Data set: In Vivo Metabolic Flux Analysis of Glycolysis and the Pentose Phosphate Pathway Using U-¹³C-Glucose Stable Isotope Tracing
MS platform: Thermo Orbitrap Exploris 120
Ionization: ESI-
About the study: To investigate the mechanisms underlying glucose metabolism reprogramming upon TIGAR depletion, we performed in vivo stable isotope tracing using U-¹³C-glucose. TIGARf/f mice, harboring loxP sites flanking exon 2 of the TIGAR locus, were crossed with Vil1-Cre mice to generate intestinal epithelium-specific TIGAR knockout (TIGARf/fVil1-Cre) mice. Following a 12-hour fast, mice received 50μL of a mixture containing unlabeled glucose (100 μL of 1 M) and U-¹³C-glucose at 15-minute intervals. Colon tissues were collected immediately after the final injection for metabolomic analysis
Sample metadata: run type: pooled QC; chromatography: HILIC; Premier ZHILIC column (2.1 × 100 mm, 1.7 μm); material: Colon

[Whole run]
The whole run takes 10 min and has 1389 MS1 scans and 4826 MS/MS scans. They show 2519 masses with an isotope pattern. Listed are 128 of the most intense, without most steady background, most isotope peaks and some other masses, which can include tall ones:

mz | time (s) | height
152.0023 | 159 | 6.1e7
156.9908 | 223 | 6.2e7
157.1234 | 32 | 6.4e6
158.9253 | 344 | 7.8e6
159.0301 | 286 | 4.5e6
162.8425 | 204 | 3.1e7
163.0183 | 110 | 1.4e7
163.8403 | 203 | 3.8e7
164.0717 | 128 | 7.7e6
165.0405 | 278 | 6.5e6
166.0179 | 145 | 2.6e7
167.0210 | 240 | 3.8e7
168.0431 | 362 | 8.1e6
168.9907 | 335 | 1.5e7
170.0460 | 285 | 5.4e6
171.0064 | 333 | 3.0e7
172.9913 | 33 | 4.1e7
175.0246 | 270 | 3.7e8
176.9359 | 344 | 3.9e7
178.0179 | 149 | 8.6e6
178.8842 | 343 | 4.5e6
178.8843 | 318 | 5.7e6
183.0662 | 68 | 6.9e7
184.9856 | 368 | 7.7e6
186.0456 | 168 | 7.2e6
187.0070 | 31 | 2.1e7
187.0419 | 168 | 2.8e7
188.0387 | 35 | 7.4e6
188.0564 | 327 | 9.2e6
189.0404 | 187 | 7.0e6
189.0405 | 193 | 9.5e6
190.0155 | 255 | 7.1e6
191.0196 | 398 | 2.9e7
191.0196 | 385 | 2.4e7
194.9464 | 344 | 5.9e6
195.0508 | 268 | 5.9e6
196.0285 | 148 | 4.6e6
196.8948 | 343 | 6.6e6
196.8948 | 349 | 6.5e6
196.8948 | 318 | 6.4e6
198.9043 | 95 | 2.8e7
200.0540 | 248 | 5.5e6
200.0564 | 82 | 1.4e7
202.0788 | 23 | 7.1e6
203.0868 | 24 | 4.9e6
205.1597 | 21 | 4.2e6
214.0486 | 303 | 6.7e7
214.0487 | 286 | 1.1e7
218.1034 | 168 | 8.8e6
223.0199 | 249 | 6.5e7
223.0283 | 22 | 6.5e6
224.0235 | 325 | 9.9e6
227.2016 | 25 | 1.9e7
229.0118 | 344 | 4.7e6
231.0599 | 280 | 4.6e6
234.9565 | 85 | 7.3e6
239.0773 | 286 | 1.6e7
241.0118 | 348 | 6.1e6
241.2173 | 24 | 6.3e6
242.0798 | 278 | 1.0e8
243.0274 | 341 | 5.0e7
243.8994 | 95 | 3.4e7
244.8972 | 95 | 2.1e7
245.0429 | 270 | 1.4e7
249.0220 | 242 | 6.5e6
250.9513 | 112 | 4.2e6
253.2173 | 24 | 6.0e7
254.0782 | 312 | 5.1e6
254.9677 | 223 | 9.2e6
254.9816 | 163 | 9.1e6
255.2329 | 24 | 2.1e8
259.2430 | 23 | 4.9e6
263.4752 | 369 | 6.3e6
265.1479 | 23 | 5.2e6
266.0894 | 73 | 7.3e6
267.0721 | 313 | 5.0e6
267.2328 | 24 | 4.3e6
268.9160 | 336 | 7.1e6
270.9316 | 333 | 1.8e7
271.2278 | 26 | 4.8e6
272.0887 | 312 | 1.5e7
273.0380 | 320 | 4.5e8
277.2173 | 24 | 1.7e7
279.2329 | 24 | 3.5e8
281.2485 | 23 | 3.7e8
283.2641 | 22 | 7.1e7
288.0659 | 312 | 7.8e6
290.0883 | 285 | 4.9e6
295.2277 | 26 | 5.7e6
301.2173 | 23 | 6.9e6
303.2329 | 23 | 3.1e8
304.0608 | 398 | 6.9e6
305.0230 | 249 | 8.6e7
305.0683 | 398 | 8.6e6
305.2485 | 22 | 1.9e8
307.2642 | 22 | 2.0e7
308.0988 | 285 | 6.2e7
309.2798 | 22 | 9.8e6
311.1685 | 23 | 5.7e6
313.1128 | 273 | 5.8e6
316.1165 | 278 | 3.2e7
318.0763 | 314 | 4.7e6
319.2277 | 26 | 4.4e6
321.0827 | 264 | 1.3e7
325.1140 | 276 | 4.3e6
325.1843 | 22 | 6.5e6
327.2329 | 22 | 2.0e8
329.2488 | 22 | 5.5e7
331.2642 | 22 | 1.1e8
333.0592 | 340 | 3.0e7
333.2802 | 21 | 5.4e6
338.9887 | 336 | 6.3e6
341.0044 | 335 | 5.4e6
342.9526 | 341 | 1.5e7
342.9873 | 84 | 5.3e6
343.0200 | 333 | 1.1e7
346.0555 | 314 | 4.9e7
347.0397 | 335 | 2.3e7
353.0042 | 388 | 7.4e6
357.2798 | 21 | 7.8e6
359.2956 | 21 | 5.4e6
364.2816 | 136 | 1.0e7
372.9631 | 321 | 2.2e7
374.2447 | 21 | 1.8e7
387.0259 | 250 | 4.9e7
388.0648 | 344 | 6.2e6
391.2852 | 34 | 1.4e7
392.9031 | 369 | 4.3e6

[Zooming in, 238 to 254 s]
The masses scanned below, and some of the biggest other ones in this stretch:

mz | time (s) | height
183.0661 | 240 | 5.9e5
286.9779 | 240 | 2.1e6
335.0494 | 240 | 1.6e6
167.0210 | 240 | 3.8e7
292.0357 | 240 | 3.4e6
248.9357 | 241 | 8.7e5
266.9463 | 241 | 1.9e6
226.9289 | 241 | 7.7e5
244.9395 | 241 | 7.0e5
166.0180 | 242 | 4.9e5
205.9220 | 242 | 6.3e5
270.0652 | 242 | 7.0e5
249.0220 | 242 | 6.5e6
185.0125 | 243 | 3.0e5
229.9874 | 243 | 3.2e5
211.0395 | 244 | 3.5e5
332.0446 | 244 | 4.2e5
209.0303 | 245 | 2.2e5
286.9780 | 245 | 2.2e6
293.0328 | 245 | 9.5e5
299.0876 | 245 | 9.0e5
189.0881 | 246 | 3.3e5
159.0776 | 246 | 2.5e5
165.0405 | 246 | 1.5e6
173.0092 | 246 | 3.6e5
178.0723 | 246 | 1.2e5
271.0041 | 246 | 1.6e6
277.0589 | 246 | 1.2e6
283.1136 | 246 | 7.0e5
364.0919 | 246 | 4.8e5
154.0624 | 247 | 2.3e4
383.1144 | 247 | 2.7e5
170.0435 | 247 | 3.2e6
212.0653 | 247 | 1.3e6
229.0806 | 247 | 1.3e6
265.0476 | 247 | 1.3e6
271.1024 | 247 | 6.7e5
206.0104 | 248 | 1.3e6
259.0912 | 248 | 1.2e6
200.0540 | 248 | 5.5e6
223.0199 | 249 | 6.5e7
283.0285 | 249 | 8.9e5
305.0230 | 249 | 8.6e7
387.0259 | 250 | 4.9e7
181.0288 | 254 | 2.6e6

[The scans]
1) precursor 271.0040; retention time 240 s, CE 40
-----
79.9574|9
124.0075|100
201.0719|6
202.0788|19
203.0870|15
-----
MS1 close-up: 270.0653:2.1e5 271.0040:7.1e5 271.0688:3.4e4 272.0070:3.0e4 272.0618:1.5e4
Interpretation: Composition C4H12N2NaO6S2-; not identified further. Another ion of the same compound would help confirm this.
Peaks: 124.0075: C2H6NO3S- loss of C2H6NNaO3S

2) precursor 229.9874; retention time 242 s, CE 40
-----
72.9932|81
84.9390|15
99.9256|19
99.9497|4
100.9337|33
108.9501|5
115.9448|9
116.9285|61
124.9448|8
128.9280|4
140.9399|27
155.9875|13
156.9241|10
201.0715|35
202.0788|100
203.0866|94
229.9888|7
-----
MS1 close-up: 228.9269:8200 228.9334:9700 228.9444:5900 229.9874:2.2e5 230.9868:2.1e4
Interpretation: Losses from the precursor: C2H2O3 to 155.9875. Fragments with one fitting formula: 72.9932 C2HO3-.

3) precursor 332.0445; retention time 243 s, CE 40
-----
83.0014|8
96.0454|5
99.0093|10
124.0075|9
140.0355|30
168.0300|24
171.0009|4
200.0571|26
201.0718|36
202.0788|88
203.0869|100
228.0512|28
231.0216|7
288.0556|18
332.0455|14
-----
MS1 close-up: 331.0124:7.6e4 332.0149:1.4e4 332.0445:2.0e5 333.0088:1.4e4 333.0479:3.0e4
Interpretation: Losses from the precursor: CO2 to 288.0556. Fragments with one fitting formula: 140.0355 C6H6NO3-, 99.0093 C4H3O3-.

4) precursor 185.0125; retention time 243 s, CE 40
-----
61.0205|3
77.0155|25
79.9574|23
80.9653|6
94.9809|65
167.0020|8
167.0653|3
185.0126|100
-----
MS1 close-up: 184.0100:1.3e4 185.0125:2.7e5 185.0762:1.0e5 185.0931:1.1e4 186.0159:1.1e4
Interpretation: Likely formula C4H10O6S ([M-H]-, ion C4H9O6S-).
Peaks: 185.0126: C4H9O6S- (precursor); 167.0020: C4H7O5S- loss of H2O; 94.9809: CH3O3S- loss of C3H6O3; 80.9653: HO3S- loss of C4H8O3
Structure candidates for C4H10O6S [M-H]-, most likely first: O=S(=O)(O)CC(O)C(O)CO (in silico) (0.16); 2,3-dihydroxypropoxymethanesulfonic acid, O=S(=O)(O)COCC(O)CO (0.06); O=S(=O)(O)C(CO)C(O)CO (in silico) (0.04); other (0.74)

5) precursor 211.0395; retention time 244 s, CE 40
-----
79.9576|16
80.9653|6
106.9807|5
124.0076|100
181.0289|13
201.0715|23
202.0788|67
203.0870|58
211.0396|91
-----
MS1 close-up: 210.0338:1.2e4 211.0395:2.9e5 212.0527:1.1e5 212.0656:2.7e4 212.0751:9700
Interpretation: [M-H]- of C5H12N2O5S; best candidate, uncertain: 2-[(2-amino-3-hydroxypropanoyl)amino]ethanesulfonic acid, NC(CO)C(=O)NCCS(=O)(=O)O.

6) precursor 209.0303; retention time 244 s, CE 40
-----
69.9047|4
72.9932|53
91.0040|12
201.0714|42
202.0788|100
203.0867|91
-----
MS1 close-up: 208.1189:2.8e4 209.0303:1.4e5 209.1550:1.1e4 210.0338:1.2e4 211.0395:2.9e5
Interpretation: Composition C6H9O8-; not identified further. Much of the strong signal is not assigned to this ion.

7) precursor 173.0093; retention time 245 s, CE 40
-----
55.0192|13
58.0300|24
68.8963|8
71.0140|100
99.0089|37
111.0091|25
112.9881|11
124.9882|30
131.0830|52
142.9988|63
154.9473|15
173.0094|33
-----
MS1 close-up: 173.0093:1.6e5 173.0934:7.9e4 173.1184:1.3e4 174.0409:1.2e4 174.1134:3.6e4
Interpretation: Composition C6H5O6-; not identified further.
Peaks: 173.0094: C6H5O6- (precursor); 142.9988: C5H3O5- loss of CH2O; 112.9881: C4HO4- loss of C2H4O2; 111.0091: C5H3O3- loss of CH2O3; 99.0089: C4H3O3- loss of C2H2O3; 71.0140: C3H3O2- loss of C3H2O4; 55.0192: C3H3O- loss of C3H2O5

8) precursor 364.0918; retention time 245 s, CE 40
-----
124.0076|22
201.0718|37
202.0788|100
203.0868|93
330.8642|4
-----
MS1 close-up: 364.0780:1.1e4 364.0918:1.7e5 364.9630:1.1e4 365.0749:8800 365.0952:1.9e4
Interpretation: Formula candidates: C17H13F3N3O3- 0.13.

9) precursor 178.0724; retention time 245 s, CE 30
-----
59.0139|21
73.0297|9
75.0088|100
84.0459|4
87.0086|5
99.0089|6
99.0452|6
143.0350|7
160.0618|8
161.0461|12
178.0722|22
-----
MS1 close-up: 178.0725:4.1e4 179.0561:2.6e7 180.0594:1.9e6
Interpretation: Likely formula C6H13NO5 ([M-H]-, ion C6H12NO5-).
Peaks: 178.0722: C6H12NO5- (precursor); 161.0461: C6H9O5- loss of NH3; 160.0618: C6H10NO4- loss of H2O; 143.0350: C6H7O4- loss of H2O + NH3; 99.0452: C5H7O2- loss of CH5NO3; 99.0089: C4H3O3-; 87.0086: C3H3O3- loss of C3H9NO2; 84.0459: C4H6NO- loss of C2H6O4; 75.0088: C2H3O3- loss of C4H9NO2; 73.0297: C3H5O2- loss of C3H7NO3; 59.0139: C2H3O2- loss of C4H9NO3
Structure candidates for C6H13NO5 [M-H]-, most likely first: 5-amino-2,3,4-trihydroxyhexanoic acid, CC(N)C(O)C(O)C(O)C(=O)O (0.36); 4-amino-2,3,5-trihydroxyhexanoic acid, CC(O)C(N)C(O)C(O)C(=O)O (0.03); other (0.61)

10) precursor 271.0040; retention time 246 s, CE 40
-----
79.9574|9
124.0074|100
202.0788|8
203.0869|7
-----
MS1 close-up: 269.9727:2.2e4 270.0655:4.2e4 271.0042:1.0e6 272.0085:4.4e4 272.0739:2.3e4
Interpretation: Composition C4H12N2NaO6S2-; not identified further. Another ion of the same compound would help confirm this.
Peaks: 124.0074: C2H6NO3S- loss of C2H6NNaO3S

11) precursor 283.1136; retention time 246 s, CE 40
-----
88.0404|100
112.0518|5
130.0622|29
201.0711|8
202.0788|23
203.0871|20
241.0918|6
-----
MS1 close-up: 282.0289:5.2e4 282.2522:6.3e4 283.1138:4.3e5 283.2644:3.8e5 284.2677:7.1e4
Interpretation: Fragments with one fitting formula: 112.0518 C4H6N3O-, 88.0404 C3H6NO2-. The spectrum may be mixed.

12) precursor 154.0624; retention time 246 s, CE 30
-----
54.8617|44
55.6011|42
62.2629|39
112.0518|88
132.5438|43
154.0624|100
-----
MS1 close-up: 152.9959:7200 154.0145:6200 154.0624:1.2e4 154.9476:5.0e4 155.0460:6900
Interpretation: Composition C6H8N3O2-; not identified further. This scan alone may not settle the call.

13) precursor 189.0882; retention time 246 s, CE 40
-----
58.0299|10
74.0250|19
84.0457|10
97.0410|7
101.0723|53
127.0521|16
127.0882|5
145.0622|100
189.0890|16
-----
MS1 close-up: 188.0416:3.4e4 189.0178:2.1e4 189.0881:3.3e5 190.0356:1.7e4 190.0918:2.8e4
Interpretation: Tentatively alanyl-threonine, CC(N)C(=O)NC(C(=O)O)C(C)O or a related isomer (C7H14N2O4, [M-H]-).
Peaks: 189.0890: C7H13N2O4- (precursor); 145.0622: C5H9N2O3- loss of C2H4O; 127.0882: C6H11N2O- loss of CH2O3; 127.0521: C5H7N2O2- loss of C2H6O2; 101.0723: C4H9N2O- loss of C3H4O3; 97.0410: C4H5N2O- loss of C3H8O3; 84.0457: C4H6NO- loss of C3H7NO3; 74.0250: C2H4NO2- loss of C5H9NO2; 58.0299: C2H4NO- loss of C5H9NO3

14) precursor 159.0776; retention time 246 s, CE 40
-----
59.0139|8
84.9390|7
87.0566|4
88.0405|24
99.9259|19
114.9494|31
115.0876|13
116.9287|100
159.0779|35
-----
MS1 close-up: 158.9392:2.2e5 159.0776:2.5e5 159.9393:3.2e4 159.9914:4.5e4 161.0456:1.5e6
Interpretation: Fragments with one fitting formula: 115.0876 C5H11N2O-, 88.0405 C3H6NO2-, 59.0139 C2H3O2-. The spectrum may be mixed.

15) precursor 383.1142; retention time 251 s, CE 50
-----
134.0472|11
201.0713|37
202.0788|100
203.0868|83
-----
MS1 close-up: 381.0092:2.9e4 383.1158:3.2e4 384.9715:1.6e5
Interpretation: Formula candidates: C21H19O7- 0.81; C17H16ClN8O- 0.12. Top candidate: [M-H]- of C21H20O7.

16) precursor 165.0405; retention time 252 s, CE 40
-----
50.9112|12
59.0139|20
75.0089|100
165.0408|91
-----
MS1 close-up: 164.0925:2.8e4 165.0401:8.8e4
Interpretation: Likely Glyceric acid, O=C(O)C(O)CO (C3H6O4, [M+CH3COO]-). Another ion of the same compound would help confirm this.
Peaks: 165.0408: C5H9O6- (precursor); 75.0089: C2H3O3- loss of C3H6O3; 59.0139: C2H3O2- acetate or sugar cross-ring ion

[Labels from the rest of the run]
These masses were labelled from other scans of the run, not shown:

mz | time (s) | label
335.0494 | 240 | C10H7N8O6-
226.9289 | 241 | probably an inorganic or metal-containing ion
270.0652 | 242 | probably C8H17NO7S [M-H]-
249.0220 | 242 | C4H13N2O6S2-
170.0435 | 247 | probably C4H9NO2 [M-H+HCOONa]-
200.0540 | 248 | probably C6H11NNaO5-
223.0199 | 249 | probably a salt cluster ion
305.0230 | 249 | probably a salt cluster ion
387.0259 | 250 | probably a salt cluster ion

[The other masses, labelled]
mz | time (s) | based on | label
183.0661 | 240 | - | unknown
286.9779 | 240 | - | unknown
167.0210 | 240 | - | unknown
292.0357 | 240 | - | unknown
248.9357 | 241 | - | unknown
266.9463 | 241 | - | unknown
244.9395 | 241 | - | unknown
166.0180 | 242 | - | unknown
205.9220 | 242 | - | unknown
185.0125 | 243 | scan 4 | probably C4H10O6S [M-H]-
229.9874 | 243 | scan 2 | unknown
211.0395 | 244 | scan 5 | tentatively 2-[(2-amino-3-hydroxypropanoyl)amino]ethanesulfonic acid, C5H12N2O5S [M-H]-
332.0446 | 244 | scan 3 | unknown
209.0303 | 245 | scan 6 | probably C6H9O8- (the spectrum may be mixed)
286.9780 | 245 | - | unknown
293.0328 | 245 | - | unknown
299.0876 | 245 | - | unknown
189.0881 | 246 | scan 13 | tentatively alanyl-threonine or an isomer, C7H14N2O4 [M-H]-
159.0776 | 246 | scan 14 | unknown
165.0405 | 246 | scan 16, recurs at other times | likely Glyceric acid, C3H6O4 [M+CH3COO]- (perhaps background, or a peak's tail)
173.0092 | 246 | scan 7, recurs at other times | C6H5O6- (perhaps background, or a peak's tail)
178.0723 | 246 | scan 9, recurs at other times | probably C6H13NO5 [M-H]- (perhaps background, or a peak's tail)
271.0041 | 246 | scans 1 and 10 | probably C4H12N2NaO6S2-
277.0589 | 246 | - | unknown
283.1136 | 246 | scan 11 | unknown
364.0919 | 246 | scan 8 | unknown
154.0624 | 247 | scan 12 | probably C6H8N3O2-
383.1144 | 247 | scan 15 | unknown
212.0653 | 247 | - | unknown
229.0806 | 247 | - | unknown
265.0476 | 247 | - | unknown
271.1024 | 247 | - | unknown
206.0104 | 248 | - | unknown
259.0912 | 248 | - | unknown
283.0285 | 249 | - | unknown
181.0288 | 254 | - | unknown